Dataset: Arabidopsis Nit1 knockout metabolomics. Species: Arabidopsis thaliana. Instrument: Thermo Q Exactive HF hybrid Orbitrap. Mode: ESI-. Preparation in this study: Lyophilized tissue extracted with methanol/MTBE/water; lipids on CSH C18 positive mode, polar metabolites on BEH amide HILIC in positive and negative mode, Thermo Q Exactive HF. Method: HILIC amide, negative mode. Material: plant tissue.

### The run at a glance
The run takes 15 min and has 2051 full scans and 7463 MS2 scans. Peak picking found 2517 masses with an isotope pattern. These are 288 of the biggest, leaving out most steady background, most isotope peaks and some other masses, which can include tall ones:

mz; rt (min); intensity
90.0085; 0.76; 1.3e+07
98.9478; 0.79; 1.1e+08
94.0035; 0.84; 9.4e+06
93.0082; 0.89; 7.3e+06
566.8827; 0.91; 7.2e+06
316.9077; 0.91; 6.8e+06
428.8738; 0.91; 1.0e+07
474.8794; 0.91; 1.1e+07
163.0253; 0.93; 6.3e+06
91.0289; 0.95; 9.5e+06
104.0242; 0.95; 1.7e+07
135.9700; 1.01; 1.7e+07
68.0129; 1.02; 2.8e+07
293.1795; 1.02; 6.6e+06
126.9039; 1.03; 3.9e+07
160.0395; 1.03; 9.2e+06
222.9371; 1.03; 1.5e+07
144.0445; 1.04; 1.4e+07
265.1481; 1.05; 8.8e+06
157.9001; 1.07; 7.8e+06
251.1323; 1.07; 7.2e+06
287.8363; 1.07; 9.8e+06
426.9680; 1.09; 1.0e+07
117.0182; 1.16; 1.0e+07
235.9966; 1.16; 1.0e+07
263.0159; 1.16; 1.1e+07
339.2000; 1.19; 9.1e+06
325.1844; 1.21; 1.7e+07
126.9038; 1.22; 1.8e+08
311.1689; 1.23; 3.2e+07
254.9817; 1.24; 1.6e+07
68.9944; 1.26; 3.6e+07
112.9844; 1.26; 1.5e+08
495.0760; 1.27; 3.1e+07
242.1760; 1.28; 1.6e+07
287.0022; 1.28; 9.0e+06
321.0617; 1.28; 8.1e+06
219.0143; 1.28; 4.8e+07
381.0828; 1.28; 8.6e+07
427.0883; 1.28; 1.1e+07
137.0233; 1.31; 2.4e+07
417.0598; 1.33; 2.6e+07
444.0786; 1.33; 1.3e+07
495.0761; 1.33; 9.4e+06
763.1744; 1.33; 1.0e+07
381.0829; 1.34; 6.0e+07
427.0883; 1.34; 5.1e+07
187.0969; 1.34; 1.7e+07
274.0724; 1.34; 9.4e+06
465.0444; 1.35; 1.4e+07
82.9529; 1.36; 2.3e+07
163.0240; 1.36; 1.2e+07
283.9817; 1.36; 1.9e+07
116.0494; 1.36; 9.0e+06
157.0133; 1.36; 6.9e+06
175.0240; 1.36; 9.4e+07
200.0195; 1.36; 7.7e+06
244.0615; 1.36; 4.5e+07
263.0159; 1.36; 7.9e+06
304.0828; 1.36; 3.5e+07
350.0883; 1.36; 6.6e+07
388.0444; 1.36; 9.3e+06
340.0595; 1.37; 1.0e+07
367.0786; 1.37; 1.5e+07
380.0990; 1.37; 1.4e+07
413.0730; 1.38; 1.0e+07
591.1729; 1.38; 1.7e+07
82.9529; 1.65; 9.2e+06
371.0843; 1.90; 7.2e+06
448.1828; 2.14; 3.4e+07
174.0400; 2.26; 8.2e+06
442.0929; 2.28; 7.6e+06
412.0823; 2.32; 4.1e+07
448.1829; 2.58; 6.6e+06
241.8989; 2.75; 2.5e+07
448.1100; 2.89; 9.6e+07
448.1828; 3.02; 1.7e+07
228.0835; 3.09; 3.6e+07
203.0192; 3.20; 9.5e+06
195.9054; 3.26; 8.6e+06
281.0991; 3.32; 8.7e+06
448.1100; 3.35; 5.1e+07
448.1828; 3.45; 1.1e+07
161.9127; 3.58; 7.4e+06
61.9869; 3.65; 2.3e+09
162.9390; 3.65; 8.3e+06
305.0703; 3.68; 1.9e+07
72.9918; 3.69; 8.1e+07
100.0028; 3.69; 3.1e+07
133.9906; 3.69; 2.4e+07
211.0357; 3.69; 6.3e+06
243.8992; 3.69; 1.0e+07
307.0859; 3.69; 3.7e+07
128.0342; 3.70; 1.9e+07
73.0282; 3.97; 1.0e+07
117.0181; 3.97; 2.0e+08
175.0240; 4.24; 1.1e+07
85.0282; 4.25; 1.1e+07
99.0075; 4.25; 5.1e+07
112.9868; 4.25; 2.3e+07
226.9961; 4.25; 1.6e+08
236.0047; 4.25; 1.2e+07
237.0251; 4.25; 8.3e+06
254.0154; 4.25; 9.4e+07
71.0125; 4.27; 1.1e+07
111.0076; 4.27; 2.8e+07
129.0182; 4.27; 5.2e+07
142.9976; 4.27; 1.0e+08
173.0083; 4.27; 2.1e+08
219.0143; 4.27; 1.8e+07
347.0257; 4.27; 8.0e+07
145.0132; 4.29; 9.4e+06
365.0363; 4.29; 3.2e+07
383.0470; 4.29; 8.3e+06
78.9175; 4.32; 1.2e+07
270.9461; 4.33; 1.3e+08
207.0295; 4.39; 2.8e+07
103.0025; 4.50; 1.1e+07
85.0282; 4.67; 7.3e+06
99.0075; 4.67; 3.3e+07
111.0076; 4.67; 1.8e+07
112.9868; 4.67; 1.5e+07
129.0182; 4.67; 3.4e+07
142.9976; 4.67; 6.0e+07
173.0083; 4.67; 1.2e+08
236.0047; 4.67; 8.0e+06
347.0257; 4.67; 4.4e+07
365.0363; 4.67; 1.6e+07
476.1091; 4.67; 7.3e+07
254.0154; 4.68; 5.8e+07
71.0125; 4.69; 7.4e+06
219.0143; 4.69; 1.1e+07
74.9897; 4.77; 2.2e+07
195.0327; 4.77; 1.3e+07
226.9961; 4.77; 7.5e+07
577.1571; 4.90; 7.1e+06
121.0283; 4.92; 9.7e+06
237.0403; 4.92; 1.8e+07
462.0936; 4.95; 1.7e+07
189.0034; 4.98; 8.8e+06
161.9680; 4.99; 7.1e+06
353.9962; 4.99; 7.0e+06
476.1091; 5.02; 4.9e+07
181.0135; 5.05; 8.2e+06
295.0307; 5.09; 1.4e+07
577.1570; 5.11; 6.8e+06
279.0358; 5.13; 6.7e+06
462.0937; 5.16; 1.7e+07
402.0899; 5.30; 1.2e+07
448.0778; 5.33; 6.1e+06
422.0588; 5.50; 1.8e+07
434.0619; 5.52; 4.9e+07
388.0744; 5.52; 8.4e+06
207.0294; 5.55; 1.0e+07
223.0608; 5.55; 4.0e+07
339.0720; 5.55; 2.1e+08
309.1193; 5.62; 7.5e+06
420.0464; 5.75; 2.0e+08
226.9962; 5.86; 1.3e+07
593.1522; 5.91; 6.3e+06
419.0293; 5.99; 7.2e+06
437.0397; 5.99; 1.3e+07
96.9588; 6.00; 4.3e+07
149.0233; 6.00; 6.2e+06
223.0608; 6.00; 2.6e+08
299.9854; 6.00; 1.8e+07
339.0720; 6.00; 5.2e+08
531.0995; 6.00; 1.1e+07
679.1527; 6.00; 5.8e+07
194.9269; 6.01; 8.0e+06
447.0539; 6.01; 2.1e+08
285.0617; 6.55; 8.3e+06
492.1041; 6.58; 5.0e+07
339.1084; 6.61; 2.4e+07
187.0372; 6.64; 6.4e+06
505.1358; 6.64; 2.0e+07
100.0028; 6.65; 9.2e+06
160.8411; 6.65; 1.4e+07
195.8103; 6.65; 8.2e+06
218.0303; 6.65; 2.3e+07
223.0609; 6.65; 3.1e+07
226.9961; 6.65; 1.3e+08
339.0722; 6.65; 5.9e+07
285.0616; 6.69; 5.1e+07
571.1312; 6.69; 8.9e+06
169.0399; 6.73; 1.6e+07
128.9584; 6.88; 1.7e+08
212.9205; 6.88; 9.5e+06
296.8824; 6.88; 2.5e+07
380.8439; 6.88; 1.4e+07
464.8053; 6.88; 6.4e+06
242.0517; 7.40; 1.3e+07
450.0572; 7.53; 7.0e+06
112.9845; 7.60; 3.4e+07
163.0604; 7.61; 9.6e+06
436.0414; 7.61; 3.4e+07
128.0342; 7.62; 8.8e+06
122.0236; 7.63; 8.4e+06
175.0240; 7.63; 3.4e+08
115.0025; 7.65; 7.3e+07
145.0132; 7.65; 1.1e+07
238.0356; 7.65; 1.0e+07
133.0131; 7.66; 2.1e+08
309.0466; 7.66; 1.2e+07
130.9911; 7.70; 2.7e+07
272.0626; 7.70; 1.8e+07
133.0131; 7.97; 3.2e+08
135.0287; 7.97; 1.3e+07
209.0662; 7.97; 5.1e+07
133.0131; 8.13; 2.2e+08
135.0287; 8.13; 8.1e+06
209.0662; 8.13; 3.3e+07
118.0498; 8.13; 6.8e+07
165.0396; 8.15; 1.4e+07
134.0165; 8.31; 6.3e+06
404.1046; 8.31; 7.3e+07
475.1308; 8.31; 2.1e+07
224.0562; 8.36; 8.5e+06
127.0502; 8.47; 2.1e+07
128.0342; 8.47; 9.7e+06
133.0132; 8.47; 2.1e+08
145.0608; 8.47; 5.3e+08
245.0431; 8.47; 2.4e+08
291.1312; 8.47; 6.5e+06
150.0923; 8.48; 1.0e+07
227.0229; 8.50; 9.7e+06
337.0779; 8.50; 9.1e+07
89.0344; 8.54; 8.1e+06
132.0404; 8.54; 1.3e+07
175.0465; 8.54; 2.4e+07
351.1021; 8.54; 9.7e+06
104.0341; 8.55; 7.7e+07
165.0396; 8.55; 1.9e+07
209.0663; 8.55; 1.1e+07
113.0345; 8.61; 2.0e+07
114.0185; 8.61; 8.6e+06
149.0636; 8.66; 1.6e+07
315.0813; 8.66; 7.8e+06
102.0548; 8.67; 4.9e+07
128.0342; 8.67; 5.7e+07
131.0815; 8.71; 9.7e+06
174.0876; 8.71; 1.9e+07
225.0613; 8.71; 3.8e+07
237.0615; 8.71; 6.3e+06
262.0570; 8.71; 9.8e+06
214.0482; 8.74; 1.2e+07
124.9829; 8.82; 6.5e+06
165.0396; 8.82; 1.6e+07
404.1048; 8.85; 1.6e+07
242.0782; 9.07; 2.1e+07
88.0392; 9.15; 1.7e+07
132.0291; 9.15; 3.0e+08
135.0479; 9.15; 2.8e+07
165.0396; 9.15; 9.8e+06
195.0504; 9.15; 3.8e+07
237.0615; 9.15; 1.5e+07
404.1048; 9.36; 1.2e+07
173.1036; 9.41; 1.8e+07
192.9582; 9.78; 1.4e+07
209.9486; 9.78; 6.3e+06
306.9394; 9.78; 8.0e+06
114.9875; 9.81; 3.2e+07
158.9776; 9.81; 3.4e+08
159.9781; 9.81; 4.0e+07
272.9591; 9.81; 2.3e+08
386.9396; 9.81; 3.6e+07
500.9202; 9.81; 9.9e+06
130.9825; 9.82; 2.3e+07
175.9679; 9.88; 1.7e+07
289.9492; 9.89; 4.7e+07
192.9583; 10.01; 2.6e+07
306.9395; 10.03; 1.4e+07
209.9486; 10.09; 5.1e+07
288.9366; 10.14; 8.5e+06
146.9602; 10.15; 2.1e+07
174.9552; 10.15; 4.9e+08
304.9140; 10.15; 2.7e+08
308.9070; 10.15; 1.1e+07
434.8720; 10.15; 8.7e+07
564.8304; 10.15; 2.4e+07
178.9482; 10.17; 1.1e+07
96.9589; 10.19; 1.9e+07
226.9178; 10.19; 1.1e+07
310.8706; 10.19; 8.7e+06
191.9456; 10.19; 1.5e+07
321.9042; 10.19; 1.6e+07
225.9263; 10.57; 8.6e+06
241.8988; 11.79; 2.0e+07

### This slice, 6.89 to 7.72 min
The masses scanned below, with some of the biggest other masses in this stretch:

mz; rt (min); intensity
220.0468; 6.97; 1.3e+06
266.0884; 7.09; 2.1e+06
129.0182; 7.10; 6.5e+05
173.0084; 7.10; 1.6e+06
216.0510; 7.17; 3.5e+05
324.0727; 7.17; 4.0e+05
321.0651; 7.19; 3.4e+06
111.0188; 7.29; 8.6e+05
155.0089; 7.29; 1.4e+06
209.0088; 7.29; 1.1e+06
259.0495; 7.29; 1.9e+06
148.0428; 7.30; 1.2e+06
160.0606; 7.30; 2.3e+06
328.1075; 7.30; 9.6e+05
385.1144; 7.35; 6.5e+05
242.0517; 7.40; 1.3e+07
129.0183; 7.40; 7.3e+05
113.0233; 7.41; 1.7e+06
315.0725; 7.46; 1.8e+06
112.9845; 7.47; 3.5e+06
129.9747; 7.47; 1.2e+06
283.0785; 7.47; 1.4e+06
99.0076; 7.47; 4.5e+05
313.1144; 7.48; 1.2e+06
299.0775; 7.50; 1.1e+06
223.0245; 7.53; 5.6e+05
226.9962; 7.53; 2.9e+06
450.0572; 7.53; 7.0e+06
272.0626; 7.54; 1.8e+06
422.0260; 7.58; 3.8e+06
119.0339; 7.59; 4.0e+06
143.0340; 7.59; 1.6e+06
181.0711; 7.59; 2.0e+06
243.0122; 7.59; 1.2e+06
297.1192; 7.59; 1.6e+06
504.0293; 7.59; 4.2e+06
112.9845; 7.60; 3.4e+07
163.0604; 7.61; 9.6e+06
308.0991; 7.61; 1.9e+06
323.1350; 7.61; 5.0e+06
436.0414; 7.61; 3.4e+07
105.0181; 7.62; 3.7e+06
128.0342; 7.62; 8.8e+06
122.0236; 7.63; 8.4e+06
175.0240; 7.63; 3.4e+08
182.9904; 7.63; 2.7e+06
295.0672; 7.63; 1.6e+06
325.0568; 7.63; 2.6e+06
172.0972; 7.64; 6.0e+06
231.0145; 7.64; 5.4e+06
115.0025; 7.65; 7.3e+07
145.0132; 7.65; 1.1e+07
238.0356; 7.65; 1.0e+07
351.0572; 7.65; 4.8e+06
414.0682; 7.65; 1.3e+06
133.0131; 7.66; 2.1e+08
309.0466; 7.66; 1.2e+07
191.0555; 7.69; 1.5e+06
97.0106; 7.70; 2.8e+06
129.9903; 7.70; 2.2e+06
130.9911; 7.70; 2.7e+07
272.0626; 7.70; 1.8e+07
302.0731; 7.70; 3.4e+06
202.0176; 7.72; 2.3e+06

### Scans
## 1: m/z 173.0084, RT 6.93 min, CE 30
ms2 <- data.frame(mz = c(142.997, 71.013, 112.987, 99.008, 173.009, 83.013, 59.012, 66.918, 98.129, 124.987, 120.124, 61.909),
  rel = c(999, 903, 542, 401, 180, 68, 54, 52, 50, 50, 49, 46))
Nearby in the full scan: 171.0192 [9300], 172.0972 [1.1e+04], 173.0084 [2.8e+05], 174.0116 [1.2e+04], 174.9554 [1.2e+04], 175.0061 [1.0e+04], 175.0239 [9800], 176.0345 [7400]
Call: Level 2: Dehydroascorbic acid | C6H6O6 | [M-H]- | O=C1OC(C(O)CO)C(=O)C1=O.
Peak formulas, by exact mass:
  m/z 59.012 C2H3O2- acetate or sugar cross-ring ion
  m/z 71.013 C3H3O2-
  m/z 83.013 C4H3O2- loss of C2H2O4
  m/z 99.008 C4H3O3- loss of C2H2O3
  m/z 112.987 C4HO4- loss of C2H4O2
  m/z 142.997 C5H3O5- loss of CH2O
  m/z 173.009 precursor

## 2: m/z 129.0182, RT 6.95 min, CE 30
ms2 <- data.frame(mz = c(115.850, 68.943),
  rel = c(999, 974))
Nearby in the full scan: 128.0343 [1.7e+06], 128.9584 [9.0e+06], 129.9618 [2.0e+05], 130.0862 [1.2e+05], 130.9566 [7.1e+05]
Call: Composition C5H5O4-; not identified further. This scan alone may not settle the call. Much of the strong signal is not assigned to this ion. The spectrum may be mixed.

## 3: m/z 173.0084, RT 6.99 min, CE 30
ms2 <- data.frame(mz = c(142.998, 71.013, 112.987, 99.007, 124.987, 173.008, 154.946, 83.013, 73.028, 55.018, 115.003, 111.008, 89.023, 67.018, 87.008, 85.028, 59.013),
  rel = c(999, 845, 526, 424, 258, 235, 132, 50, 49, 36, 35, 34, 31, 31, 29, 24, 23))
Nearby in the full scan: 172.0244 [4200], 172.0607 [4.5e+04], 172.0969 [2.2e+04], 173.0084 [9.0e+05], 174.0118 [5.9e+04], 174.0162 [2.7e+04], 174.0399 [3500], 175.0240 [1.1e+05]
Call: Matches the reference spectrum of Dehydroascorbic acid. Formula C6H6O6, ion [M-H]-, structure O=C1OC(C(O)CO)C(=O)C1=O.
Peak formulas, by exact mass:
  m/z 55.018 C3H3O-
  m/z 59.013 C2H3O2- acetate or sugar cross-ring ion
  m/z 67.018 C4H3O-
  m/z 71.013 C3H3O2-
  m/z 73.028 C3H5O2- loss of C3O4
  m/z 83.013 C4H3O2- loss of C2H2O4
  m/z 85.028 C4H5O2- loss of C2O4
  m/z 87.008 C3H3O3- loss of C3H2O3
  m/z 99.007 C4H3O3- loss of C2H2O3
  m/z 111.008 C5H3O3- loss of CH2O3
  m/z 112.987 C4HO4- loss of C2H4O2
  m/z 115.003 C4H3O4- loss of C2H2O2
  m/z 142.998 C5H3O5- loss of CH2O
  m/z 173.008 precursor

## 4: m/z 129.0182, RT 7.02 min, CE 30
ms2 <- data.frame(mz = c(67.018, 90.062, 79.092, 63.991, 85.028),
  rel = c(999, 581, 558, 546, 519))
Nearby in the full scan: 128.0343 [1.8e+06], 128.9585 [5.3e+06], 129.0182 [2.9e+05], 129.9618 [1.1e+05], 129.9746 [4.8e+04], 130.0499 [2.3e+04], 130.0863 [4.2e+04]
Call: Composition C5H5O4-; not identified further. This scan alone may not settle the call. The spectrum may be mixed.

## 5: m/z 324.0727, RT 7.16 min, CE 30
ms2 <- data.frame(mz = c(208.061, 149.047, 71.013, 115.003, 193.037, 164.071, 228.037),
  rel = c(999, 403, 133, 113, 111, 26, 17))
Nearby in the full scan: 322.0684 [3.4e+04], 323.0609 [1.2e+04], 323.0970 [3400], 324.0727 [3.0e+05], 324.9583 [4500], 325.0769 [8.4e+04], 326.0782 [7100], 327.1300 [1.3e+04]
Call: Likely formula C14H15NO8 ([M-H]-, ion C14H14NO8-).
Peak formulas, by exact mass:
  m/z 71.013 C3H3O2-
  m/z 115.003 C4H3O4-
  m/z 208.061 C10H10NO4-

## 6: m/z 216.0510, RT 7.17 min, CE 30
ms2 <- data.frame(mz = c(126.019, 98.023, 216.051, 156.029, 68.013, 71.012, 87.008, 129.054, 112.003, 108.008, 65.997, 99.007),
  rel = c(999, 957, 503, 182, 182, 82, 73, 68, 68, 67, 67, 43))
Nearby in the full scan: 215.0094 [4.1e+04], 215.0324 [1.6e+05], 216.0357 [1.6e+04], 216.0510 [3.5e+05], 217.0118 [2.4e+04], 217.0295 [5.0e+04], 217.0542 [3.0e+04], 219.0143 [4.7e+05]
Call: Composition C8H10NO6-; not identified further.
Peak formulas, by exact mass:
  m/z 65.997 C3NO-
  m/z 68.013 C3H2NO-
  m/z 71.012 C3H3O2-
  m/z 87.008 C3H3O3-
  m/z 98.023 C4H4NO2-
  m/z 99.007 C4H3O3-
  m/z 112.003 C4H2NO3-
  m/z 126.019 C5H4NO3- loss of C3H6O3
  m/z 129.054 C6H9O3- loss of C2HNO3
  m/z 156.029 C6H6NO4- loss of C2H4O2
  m/z 216.051 precursor

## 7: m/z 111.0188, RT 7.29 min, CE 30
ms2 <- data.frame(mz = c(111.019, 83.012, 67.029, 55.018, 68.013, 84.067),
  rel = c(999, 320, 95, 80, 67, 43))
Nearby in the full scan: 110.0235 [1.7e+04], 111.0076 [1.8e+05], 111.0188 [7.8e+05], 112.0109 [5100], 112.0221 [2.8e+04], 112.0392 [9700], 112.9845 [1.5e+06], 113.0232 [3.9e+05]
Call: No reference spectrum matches. No confident formula. Precursor loses HNCO to 68.013, CO2 to 67.029. Small ions: 68.013 C3H2NO-, 67.029 C3H3N2-, 55.018 C3H3O-.

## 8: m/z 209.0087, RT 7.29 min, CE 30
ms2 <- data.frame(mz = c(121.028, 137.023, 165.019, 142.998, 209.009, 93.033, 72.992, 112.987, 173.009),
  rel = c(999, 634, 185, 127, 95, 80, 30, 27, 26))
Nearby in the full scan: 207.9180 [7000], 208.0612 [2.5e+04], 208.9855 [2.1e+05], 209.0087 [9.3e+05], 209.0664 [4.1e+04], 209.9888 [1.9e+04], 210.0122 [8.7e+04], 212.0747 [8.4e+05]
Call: Likely formula C9H6O6 ([M-H]-, ion C9H5O6-).
Ranked candidates for C9H6O6 [M-H]-:
  Trimesic acid, O=C(O)c1cc(C(=O)O)cc(C(=O)O)c1, p=17%
  1,2,4-Benzenetricarboxylic acid, O=C(O)c1ccc(C(=O)O)c(C(=O)O)c1, p=10%
  5-[(E)-2-carboxyethenyl]-6-oxopyran-2-carboxylic acid, O=C(O)C=Cc1ccc(C(=O)O)oc1=O, p=7%
  Hemimellitic acid, O=C(O)c1cccc(C(=O)O)c1C(=O)O, p=5%
  something else, p=61%
Peak formulas, by exact mass:
  m/z 93.033 C6H5O-
  m/z 121.028 C7H5O2- loss of C2O4
  m/z 137.023 C7H5O3- loss of C2O3
  m/z 142.998 C5H3O5- loss of C4H2O
  m/z 165.019 C8H5O4- loss of CO2
  m/z 209.009 precursor

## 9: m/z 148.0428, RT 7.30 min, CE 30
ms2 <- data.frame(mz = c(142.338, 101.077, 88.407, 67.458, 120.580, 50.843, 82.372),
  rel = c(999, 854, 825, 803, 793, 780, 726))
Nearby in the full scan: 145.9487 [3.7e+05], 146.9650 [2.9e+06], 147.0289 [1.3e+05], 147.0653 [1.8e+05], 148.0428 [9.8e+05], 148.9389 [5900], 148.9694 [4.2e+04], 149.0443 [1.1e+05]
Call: Tentative composition C5H10NO2S-. Another ion of the same compound would help confirm this. Much of the strong signal is not assigned to this ion.

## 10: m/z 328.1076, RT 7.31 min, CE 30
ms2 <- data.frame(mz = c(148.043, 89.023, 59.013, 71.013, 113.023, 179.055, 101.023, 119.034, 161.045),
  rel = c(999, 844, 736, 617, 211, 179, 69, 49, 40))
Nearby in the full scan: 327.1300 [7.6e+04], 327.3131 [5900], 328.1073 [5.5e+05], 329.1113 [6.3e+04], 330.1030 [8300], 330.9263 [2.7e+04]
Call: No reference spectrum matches. Ranked ion formulas (unconfirmed): C11H22NO8S-, score 0.34; C11H24NO6P2-, score 0.30. Precursor loses C6H12O6 to 148.043. Small ions: 113.023 C5H5O3-, 101.023 C4H5O3-, 89.023 C3H5O3-, 71.013 C3H3O2-, 59.013 C2H3O2-. Commonly read as 113.023 (hexuronic acid or hexose fragment), 89.023 (lactate), though other structures fit.

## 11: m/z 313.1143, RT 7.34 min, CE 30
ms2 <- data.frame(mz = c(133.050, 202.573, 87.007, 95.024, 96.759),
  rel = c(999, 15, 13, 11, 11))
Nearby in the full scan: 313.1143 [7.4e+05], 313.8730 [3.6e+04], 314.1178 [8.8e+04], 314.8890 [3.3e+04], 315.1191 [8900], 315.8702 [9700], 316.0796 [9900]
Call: Tentative composition C11H21O10-.
Peak formulas, by exact mass:
  m/z 133.050 C5H9O4-

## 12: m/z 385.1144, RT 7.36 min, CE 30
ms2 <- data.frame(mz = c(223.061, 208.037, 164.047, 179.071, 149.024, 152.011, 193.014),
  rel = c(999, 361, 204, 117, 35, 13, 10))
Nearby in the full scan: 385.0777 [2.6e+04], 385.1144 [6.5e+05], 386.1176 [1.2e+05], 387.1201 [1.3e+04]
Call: Composition C17H21O10-; not identified further.

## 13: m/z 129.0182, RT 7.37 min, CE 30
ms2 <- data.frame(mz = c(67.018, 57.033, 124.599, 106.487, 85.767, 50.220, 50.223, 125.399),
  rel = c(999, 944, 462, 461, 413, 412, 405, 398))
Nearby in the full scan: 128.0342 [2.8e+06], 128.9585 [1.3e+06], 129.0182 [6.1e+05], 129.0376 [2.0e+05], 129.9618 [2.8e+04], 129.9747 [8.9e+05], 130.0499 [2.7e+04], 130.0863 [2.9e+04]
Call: Composition C5H5O4-; not identified further. The spectrum may be mixed.

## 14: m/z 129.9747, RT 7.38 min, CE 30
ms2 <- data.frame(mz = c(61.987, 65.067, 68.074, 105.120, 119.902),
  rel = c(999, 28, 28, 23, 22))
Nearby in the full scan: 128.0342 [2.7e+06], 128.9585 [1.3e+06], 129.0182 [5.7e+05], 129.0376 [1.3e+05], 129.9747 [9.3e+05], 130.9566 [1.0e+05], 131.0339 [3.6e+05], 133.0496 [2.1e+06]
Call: Likely inorganic or metal-containing ion.

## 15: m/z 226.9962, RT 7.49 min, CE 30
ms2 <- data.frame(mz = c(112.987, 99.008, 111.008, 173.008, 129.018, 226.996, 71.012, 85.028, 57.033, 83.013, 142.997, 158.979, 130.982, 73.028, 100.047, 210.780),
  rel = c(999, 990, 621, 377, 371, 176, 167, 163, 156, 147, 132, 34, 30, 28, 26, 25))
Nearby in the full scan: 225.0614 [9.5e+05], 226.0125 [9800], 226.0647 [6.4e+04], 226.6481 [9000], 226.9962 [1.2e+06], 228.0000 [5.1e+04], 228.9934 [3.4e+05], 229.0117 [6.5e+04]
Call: Likely formula C6H9ClO7 ([M-H]-, ion C6H8ClO7-).
Ranked candidates:
  O=C1OC(C(O)CO)C2(O)OC12O as [M+Cl]-, p=8%
  5-[(1S)-1,2-dihydroxyethyl]-4-hydroperoxyoxolane-2,3-dione, O=C1OC(C(O)CO)C(OO)C1=O as [M+Cl]-, p=7%
  5-[(1S)-1,2-dihydroxyethyl]-3,3-dihydroxyoxolane-2,4-dione, O=C1OC(C(O)CO)C(=O)C1(O)O as [M+Cl]-, p=6%
  O=C(O)C(O)C(O)C(Cl)C(O)C(=O)O as [M-H]- (in silico), p=4%
  something else, p=75%
Peak formulas, by exact mass:
  m/z 57.033 C3H5O-
  m/z 71.012 C3H3O2-
  m/z 83.013 C4H3O2-
  m/z 85.028 C4H5O2-
  m/z 99.008 C4H3O3-
  m/z 111.008 C5H3O3-
  m/z 112.987 C4HO4-
  m/z 129.018 C5H5O4- loss of CH3ClO3
  m/z 142.997 C5H3O5-
  m/z 173.008 C6H5O6-
  m/z 226.996 precursor

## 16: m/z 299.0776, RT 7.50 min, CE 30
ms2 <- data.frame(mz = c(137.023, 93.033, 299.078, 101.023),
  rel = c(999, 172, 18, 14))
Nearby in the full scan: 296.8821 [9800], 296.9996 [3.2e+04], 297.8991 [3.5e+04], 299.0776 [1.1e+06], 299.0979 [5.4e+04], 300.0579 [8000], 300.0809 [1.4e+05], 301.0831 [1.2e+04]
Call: Likely formula C13H16O8 ([M-H]-, ion C13H15O8-).
Ranked candidates for C13H16O8 [M-H]-:
  Benzoic acid + 1O, O-Hex, O=C(O)c1ccc(OC2OC(CO)C(O)C(O)C2O)cc1, p=15%
  something else, p=85%
Peak formulas, by exact mass:
  m/z 93.033 C6H5O-
  m/z 137.023 C7H5O3-
  m/z 299.078 precursor

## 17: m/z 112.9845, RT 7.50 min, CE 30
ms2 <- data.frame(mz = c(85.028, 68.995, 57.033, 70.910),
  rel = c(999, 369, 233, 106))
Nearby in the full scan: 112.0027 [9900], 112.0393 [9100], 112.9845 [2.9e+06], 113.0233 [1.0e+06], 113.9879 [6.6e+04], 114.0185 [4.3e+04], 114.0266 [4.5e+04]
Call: Composition C2F3O2-; not identified further. Much of the strong signal is not assigned to this ion.

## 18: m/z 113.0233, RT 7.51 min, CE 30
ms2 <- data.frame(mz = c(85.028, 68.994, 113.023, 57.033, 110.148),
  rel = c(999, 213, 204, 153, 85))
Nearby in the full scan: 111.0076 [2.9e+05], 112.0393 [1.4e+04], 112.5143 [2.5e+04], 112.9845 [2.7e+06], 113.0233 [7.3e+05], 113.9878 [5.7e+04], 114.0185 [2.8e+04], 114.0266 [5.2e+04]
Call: Likely formula C5H6O3 ([M-H]-, ion C5H5O3-). The spectrum may be mixed.
Ranked candidates for C5H6O3 [M-H]-:
  CC1=C(O)C(=O)CO1, p=39%
  2-methyloxolane-3,4-dione, CC1OCC(=O)C1=O, p=6%
  3-hydroxy-2H-pyran-5-one, O=C1C=C(O)COC1, p=4%
  something else, p=51%
Peak formulas, by exact mass:
  m/z 57.033 C3H5O- loss of C2O2
  m/z 85.028 C4H5O2- loss of CO
  m/z 113.023 precursor

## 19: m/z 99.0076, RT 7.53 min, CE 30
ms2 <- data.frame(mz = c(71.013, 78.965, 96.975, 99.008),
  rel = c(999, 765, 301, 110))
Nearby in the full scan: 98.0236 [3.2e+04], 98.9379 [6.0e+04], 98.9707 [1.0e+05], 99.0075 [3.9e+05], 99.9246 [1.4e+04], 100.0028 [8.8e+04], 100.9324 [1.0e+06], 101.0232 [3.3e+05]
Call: Composition C4H3O3-; not identified further.

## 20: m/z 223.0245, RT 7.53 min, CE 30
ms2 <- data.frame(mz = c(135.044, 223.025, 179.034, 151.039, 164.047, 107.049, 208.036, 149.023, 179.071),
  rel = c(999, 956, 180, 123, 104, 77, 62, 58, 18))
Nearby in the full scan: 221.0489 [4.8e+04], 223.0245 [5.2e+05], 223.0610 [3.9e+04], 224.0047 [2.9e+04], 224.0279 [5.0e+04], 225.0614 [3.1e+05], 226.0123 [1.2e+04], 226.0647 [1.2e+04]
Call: Likely formula C10H8O6 ([M-H]-, ion C10H7O6-).
Ranked candidates for C10H8O6 [M-H]-:
  O=C1OC(=O)C2CC3C(=O)OC(=O)C3CC12, p=17%
  CC12C(=O)OC(=O)C1C1(C)C(=O)OC(=O)C21, p=9%
  Herbaric acid, O=C(O)CC1OC(=O)c2c(O)cc(O)cc21, p=5%
  CC12C(=O)OC(=O)C1CC1C(=O)OC(=O)C12, p=3%
  something else, p=66%
Peak formulas, by exact mass:
  m/z 107.049 C7H7O-
  m/z 135.044 C8H7O2- loss of C2O4
  m/z 149.023 C8H5O3- loss of C2H2O3
  m/z 151.039 C8H7O3- loss of C2O3
  m/z 179.034 C9H7O4- loss of CO2
  m/z 223.025 precursor

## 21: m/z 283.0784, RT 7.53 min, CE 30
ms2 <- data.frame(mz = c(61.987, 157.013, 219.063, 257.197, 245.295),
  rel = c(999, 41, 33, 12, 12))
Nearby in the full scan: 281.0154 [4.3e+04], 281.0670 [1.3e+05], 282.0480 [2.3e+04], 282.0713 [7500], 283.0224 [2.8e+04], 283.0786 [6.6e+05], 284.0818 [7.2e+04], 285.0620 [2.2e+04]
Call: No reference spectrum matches. Ranked ion formulas (unconfirmed): C8H15N2O9-, score 0.34.

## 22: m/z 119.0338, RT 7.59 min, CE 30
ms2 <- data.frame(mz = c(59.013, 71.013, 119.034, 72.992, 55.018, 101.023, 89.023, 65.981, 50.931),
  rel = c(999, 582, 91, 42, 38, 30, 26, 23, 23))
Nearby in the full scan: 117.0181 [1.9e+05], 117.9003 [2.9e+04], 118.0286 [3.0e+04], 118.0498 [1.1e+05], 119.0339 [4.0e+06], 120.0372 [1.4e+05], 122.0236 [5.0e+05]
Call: Composition C4H7O4-; not identified further.
Peak formulas, by exact mass:
  m/z 59.013 C2H3O2- loss of C2H4O2
  m/z 71.013 C3H3O2- loss of CH4O2
  m/z 72.992 C2HO3- loss of C2H6O
  m/z 119.034 precursor

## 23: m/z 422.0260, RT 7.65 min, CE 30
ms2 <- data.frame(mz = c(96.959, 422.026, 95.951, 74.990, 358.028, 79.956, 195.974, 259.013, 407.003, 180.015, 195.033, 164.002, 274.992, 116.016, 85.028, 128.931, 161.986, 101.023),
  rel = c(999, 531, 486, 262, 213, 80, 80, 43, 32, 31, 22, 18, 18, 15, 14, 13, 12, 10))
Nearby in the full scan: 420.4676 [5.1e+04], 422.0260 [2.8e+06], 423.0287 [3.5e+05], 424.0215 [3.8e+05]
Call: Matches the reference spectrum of Glucoiberin. Formula C11H21NO10S3, ion [M-H]-, structure C1(O)C(SC(CCCS(C)=O)=NOS(=O)(=O)O)OC(CO)C(O)C1O.
Peak formulas, by exact mass:
  m/z 74.990 C2H3OS-
  m/z 85.028 C4H5O2-
  m/z 96.959 HO4S- hydrogen sulfate
  m/z 164.002 C4H6NO4S-
  m/z 180.015 C5H10NO2S2-
  m/z 195.033 C6H11O5S-
  m/z 195.974 C4H6NO4S2-
  m/z 422.026 precursor

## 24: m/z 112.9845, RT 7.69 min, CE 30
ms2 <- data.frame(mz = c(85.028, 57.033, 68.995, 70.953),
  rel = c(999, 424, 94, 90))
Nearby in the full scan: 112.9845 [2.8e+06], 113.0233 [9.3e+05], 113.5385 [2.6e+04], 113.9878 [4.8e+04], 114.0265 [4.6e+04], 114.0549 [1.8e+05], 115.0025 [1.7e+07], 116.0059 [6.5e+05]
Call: Composition C2F3O2-; not identified further. Much of the strong signal is not assigned to this ion.

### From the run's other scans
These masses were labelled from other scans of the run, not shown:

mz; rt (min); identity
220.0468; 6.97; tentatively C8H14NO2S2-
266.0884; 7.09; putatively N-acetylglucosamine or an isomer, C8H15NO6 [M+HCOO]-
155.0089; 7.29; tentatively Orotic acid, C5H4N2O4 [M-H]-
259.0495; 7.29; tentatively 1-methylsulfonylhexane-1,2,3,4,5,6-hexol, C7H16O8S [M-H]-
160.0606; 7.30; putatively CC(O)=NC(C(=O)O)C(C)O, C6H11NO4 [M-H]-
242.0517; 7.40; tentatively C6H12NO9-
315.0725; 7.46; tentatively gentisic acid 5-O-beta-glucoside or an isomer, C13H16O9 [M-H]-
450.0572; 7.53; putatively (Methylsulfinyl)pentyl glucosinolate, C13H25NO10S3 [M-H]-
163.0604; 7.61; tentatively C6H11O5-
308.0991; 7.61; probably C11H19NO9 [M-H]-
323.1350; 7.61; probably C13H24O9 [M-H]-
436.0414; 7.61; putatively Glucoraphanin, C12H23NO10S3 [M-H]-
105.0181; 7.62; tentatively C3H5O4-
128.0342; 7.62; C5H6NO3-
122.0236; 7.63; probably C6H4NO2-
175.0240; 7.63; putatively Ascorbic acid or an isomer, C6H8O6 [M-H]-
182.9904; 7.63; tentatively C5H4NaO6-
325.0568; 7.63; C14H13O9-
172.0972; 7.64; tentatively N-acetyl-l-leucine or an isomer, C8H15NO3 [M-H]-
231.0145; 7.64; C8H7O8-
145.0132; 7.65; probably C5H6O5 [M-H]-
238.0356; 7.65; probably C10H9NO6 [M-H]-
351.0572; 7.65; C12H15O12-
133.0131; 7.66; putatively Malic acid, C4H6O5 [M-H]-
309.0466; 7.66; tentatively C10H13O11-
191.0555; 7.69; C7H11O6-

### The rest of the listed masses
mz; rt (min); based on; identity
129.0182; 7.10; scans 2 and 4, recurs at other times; probably C5H5O4- (the spectrum may be mixed) (perhaps background, or a peak's tail)
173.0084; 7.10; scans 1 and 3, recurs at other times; putatively Dehydroascorbic acid, C6H6O6 [M-H]- (perhaps background, or a peak's tail)
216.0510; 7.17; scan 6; C8H10NO6-
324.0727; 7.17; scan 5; probably C14H15NO8 [M-H]-
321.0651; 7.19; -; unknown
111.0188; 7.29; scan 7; unknown
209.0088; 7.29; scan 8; probably C9H6O6 [M-H]-
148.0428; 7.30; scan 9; tentatively C5H10NO2S- (the spectrum may be mixed)
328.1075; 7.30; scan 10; unknown
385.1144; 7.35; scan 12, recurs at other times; probably C17H21O10- (perhaps background, or a peak's tail)
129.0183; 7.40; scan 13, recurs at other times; probably C5H5O4- (the spectrum may be mixed) (perhaps background, or a peak's tail)
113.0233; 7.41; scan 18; probably C5H6O3 [M-H]- (the spectrum may be mixed)
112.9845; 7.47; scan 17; probably C2F3O2- (the spectrum may be mixed)
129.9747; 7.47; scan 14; probably an inorganic or metal-containing ion
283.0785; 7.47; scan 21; unknown
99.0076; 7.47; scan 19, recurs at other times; probably C4H3O3- (perhaps background, or a peak's tail)
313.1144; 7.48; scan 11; tentatively C11H21O10-
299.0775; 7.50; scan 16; probably C13H16O8 [M-H]-
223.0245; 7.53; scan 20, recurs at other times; probably C10H8O6 [M-H]- (perhaps background, or a peak's tail)
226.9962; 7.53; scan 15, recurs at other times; probably C6H9ClO7 [M-H]- (perhaps background, or a peak's tail)
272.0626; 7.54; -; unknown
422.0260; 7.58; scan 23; putatively Glucoiberin, C11H21NO10S3 [M-H]-
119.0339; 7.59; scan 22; C4H7O4-
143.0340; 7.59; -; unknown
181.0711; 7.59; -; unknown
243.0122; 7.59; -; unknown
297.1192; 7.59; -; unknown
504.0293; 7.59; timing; probably [M-H+CH3COONa]- of the molecule that gives 422.0260 (putatively Glucoiberin)
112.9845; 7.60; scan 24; probably C2F3O2- (the spectrum may be mixed)
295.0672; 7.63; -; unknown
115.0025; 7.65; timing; probably [M-H-H2O]- of the molecule that gives 133.0131 (putatively Malic acid)
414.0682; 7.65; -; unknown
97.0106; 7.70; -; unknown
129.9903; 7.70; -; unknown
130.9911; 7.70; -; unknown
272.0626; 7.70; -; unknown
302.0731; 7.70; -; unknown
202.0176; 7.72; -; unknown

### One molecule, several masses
- At 7.58 min, 2 masses probably come from one molecule, putatively Glucoiberin (C11H21NO10S3): 422.0260 [M-H]- and 504.0293 [M-H+CH3COONa]-.
- At 7.66 min, 2 masses probably come from one molecule, putatively Malic acid (C4H6O5): 133.0131 [M-H]- and 115.0025 [M-H-H2O]-.